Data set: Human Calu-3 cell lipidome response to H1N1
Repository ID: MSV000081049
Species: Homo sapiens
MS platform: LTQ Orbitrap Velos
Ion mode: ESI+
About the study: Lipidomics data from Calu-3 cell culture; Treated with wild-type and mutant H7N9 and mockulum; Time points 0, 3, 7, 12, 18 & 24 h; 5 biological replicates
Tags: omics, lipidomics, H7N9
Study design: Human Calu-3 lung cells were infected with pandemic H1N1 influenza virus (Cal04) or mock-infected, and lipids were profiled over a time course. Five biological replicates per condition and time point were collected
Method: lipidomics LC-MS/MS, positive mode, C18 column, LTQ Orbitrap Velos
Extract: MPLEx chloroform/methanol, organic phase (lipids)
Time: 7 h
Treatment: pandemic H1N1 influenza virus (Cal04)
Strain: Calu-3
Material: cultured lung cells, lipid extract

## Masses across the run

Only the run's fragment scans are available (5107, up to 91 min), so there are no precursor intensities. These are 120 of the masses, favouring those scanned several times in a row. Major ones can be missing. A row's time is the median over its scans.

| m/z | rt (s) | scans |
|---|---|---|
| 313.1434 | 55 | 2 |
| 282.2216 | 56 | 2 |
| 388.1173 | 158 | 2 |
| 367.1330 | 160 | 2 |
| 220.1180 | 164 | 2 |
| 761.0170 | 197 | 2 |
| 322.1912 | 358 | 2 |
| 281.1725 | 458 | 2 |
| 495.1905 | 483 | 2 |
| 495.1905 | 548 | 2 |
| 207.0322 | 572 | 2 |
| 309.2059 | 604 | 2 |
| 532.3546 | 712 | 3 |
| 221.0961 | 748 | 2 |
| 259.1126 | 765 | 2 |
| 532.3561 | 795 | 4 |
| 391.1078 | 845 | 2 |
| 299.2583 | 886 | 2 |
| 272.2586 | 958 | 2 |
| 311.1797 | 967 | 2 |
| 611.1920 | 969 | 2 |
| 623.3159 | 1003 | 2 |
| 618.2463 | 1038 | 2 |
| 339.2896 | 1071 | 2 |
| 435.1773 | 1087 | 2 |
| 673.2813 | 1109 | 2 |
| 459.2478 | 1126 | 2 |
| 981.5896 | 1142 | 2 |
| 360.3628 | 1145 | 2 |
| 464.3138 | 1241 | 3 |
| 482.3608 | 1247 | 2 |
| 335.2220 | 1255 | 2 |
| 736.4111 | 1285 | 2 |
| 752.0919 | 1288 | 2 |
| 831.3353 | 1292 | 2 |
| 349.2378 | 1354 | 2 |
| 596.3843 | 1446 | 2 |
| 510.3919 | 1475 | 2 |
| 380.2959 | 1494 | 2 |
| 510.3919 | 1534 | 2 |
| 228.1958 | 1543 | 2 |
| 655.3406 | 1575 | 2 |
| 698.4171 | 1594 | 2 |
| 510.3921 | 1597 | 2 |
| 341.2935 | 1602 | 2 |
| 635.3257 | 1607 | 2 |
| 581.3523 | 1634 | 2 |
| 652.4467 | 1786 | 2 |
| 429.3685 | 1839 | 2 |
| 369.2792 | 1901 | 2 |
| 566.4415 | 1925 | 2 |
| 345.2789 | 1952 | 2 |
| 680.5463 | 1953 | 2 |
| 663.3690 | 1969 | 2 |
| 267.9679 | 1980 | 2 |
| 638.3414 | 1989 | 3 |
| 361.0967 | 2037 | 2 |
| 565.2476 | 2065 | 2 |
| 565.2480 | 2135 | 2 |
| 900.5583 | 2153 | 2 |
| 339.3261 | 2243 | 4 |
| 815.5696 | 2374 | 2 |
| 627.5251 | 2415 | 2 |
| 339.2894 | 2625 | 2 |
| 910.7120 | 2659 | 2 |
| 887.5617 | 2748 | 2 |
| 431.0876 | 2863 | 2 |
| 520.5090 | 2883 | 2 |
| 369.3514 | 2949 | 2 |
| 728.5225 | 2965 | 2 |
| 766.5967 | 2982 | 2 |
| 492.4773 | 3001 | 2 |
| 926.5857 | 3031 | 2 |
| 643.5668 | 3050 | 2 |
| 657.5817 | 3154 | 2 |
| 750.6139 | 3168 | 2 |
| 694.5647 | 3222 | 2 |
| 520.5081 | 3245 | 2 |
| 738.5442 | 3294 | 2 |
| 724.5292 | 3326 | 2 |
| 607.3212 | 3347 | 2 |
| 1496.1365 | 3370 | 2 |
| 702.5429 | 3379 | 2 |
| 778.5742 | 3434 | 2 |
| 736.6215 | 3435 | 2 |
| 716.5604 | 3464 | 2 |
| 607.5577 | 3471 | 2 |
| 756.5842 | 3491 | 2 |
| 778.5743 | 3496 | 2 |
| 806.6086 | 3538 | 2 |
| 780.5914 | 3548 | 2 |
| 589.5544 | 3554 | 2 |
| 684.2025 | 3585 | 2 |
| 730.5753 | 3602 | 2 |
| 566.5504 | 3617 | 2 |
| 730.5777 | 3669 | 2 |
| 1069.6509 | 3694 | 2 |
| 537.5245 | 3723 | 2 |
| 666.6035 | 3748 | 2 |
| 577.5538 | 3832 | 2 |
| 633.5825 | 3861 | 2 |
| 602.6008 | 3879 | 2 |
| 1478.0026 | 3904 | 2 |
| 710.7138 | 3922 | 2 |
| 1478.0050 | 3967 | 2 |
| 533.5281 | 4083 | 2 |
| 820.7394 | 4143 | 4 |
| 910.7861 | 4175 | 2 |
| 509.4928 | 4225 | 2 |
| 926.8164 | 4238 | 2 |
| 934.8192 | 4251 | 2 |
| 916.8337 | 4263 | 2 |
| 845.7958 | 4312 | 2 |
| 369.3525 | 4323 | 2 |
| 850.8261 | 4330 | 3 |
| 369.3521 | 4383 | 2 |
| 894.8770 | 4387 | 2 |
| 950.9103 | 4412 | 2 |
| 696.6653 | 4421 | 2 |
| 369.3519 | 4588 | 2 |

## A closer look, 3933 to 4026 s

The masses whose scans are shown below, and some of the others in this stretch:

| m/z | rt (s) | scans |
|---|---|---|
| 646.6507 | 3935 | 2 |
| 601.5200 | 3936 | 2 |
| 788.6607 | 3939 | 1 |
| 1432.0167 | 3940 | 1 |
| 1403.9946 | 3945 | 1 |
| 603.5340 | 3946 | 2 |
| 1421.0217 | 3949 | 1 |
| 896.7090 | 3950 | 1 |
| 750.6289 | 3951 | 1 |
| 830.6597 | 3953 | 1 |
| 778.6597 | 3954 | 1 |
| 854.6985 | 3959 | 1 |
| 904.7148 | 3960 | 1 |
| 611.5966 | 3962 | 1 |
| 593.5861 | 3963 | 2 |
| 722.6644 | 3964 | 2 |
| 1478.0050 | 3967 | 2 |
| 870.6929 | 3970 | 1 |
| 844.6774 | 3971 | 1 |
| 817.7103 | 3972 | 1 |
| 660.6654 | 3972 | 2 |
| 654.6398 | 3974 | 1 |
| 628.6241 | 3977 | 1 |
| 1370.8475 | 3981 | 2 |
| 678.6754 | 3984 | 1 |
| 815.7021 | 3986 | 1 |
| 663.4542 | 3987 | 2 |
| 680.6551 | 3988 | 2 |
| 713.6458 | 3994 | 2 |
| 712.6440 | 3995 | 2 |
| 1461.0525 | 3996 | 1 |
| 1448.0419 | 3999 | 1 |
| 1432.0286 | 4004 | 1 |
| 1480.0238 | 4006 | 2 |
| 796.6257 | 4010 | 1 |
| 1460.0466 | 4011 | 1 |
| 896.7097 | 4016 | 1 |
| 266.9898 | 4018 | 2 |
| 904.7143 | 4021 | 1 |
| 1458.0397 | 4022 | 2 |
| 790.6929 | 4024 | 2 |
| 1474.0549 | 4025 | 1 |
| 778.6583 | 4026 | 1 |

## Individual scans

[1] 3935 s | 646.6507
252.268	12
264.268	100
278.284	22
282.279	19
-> Cer 18:1;O2/25:0, C43H85NO3, [M+H-H2O]+; ceramide by its class-specific fragments. Double-bond positions are not determined.
Peak assignments: 252.268: C17H34N+; 264.268: C18H34N+; 278.284: C19H36N+; 282.279: C18H36NO+

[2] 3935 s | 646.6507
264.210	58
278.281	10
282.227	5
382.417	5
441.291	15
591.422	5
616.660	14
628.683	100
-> Composition C43H84NO2+; not identified further. A better scan would help confirm this. Some main peaks are unassigned, so the spectrum may be mixed.

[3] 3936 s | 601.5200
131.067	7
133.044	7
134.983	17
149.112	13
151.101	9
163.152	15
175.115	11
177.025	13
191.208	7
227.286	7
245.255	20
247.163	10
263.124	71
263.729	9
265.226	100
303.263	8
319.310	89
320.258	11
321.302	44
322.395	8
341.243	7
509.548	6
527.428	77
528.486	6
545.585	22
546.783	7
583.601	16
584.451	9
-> Tentative composition C39H69O4+. A better scan would help confirm this.

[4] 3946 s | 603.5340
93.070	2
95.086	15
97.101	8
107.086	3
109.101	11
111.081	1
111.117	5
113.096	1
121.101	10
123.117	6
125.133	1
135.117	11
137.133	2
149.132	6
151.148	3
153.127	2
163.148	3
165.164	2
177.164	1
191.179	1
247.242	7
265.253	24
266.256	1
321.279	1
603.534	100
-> Likely formula C39H72O5 ([M+H-H2O]+, ion C39H71O4+).
Peak assignments: 93.070: C7H9+; 95.086: C7H11+; 97.101: C7H13+; 107.086: C8H11+; 109.101: C8H13+; 111.081: C7H11O+; 111.117: C8H15+; 113.096: C7H13O+; 121.101: C9H13+; 123.117: C9H15+; 125.133: C9H17+; 135.117: C10H15+; 137.133: C10H17+; 149.132: C11H17+; 151.148: C11H19+; 153.127: C10H17O+; 163.148: C12H19+; 165.164: C12H21+; 177.164: C13H21+; 191.179: C14H23+; 247.242: C18H31+; 265.253: C18H33O+; 321.279: C21H37O2+; 603.534: C39H71O4+ precursor

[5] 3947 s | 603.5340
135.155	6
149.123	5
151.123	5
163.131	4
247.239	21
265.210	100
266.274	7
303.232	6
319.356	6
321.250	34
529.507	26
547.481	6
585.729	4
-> Composition C39H71O4+; not identified further. A better scan would help confirm this.

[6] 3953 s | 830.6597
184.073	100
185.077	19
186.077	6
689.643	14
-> Composition C47H93NO8P+; not identified further.
Peak assignments: 184.073: C5H15NO4P+; 689.643: C45H85O4+

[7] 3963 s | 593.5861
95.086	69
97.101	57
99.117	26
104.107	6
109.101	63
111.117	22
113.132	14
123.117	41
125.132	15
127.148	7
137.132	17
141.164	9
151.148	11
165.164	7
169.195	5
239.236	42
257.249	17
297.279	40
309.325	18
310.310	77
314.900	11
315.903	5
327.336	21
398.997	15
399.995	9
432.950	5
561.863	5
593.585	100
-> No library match. No confident formula. By mass alone: 169.195 C12H25+, 165.164 C12H21+, 151.148 C11H19+, 141.164 C10H21+, 137.132 C10H17+, 127.148 C9H19+, 125.132 C9H17+, 123.117 C9H15+, 113.132 C8H17+, 111.117 C8H15+, 109.101 C8H13+, 104.107 C5H14NO+, 99.117 C7H15+, 97.101 C7H13+, 95.086 C7H11+.

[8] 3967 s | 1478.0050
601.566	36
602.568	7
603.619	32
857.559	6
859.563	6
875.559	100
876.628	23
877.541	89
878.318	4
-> Tentative composition C81H148NaO17P2+. A better scan would help confirm this. Some main peaks are unassigned, so the spectrum may be mixed.

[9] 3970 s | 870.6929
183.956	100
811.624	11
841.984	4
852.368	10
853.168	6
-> Tentative composition C50H97NO8P+. A better scan would help confirm this.
Peak assignments: 811.624: C47H88O8P+ (loss of C3H9N)

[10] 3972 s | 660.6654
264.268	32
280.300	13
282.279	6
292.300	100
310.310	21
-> Cer 44:1;O2, C44H87NO3, [M+H-H2O]+; ceramide by its class-specific fragments. Sum composition; the individual chains are not resolved.
Peak assignments: 264.268: C18H34N+; 280.300: C19H38N+; 282.279: C18H36NO+; 292.300: C20H38N+; 310.310: C20H40NO+

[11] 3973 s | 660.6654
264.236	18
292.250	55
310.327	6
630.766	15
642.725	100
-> Composition C44H86NO2+; not identified further. A better scan would help confirm this. Some main peaks are unassigned, so the spectrum may be mixed.

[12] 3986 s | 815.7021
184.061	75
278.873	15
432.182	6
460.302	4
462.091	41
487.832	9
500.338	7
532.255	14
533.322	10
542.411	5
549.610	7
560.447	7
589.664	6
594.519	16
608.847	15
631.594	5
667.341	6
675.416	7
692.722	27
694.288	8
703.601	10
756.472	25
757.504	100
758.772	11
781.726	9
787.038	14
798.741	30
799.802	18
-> Tentative composition C47H96N2O6P+. A better scan would help confirm this. Some main peaks are unassigned, so the spectrum may be mixed.

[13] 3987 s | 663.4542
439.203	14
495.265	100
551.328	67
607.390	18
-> C42H63O4P, seen as [M+H]+. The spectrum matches Tris(2,4-di-tert-butylphenyl)phosphate, CC(C)(C)c1ccc(OP(=O)(Oc2ccc(C(C)(C)C)cc2C(C)(C)C)Oc2ccc(C(C)(C)C)cc2C(C)(C)C)c(C(C)(C)C)c1 (MSI level 2).
Peak assignments: 439.203: C26H32O4P+; 495.265: C30H40O4P+; 551.328: C34H48O4P+; 607.390: C38H56O4P+ (loss of C4H8)

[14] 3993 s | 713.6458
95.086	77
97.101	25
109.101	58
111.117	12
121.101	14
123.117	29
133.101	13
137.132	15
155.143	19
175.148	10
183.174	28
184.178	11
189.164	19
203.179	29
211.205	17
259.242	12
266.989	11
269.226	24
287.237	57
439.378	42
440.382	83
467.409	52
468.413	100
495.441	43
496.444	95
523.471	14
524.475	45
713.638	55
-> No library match. No confident formula. By mass alone: 155.143 C10H19O+, 137.132 C10H17+, 133.101 C10H13+, 123.117 C9H15+, 121.101 C9H13+, 111.117 C8H15+, 109.101 C8H13+, 97.101 C7H13+, 95.086 C7H11+.

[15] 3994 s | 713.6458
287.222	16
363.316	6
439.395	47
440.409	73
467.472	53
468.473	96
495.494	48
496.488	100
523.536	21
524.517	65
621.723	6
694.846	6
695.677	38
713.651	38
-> Tentative composition C43H86NO6+. What was isolated is the M+1 isotope of that ion.

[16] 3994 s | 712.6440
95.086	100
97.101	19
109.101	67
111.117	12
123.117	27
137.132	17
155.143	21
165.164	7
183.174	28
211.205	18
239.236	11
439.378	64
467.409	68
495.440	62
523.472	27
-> Lipid: TG 40:0 (C43H82O6, [M+NH4]+).
Peak assignments: 95.086: C7H11+; 97.101: C7H13+; 109.101: C8H13+; 111.117: C8H15+; 123.117: C9H15+; 137.132: C10H17+; 155.143: C10H19O+; 165.164: C12H21+; 183.174: C12H23O+; 211.205: C14H27O+; 239.236: C16H31O+; 439.378: C27H51O4+; 467.409: C29H55O4+; 495.440: C31H59O4+; 523.472: C33H63O4+

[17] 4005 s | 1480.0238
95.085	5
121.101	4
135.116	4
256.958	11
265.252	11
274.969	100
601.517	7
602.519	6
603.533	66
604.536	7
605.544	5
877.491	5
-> Likely formula C81H150O17P2 ([M+Na]+, ion C81H150NaO17P2+). Class: Glycerophospholipids.
Peak assignments: 95.085: C7H11+; 121.101: C9H13+; 135.116: C10H15+; 256.958: C3H8NaO8P2+; 265.252: C18H33O+; 274.969: C3H10NaO9P2+

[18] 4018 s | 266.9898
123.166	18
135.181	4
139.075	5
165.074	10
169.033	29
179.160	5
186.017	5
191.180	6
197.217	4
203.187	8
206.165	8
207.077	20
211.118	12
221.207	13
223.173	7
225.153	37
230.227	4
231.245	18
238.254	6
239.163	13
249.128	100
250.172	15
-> Likely inorganic or metal-containing ion. A better scan would help confirm this.

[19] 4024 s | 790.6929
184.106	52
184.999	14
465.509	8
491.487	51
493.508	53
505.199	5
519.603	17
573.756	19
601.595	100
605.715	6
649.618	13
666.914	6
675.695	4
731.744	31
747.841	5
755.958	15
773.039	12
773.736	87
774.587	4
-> Composition C49H92NO6+; not identified further. A better scan would help confirm this.

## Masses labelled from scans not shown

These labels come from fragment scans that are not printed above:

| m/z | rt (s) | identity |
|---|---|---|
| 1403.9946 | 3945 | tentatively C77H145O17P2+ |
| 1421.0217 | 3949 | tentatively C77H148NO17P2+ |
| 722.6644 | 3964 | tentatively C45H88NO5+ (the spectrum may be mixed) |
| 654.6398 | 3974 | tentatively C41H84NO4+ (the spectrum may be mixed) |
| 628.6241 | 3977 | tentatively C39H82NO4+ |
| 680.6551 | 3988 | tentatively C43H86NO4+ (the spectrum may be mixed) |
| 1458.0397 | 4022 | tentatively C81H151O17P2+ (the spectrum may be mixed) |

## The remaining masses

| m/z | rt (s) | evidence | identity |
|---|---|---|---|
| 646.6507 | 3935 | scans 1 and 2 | Cer 18:1;O2/25:0, C43H85NO3 [M+H-H2O]+ |
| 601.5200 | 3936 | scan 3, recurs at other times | tentatively C39H69O4+ (perhaps background, or a peak's tail) |
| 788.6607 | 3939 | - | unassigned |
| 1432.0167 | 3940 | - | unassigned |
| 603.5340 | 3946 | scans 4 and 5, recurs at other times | probably C39H72O5 [M+H-H2O]+ (perhaps background, or a peak's tail) |
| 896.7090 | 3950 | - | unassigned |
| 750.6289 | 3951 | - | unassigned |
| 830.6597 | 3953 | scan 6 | C47H93NO8P+ |
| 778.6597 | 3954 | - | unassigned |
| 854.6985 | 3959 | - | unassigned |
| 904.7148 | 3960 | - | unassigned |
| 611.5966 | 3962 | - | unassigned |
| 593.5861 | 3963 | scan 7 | unassigned |
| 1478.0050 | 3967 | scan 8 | tentatively C81H148NaO17P2+ (the spectrum may be mixed) |
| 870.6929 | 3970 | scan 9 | tentatively C50H97NO8P+ |
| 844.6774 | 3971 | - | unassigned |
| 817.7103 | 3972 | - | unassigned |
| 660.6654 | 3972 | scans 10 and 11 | Cer 44:1;O2, C44H87NO3 [M+H-H2O]+ |
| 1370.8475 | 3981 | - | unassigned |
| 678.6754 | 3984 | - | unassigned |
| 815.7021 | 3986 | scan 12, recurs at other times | tentatively C47H96N2O6P+ (the spectrum may be mixed) (perhaps background, or a peak's tail) |
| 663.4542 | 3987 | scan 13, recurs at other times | putatively Tris(2,4-di-tert-butylphenyl)phosphate, C42H63O4P [M+H]+, usually a lab contaminant (perhaps background, or a peak's tail) |
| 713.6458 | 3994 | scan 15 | perhaps an isotope peak of C43H86NO6+ |
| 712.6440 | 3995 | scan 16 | TG 40:0, C43H82O6 [M+NH4]+ |
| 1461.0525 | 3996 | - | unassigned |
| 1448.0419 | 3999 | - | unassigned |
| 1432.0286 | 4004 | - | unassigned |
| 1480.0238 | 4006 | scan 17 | probably C81H150O17P2 [M+Na]+ |
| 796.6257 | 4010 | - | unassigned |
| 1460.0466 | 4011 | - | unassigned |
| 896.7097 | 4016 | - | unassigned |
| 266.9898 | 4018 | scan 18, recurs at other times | probably an inorganic or metal-containing ion (perhaps background, or a peak's tail) |
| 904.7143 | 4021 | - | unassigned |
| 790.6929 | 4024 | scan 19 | probably C49H92NO6+ |
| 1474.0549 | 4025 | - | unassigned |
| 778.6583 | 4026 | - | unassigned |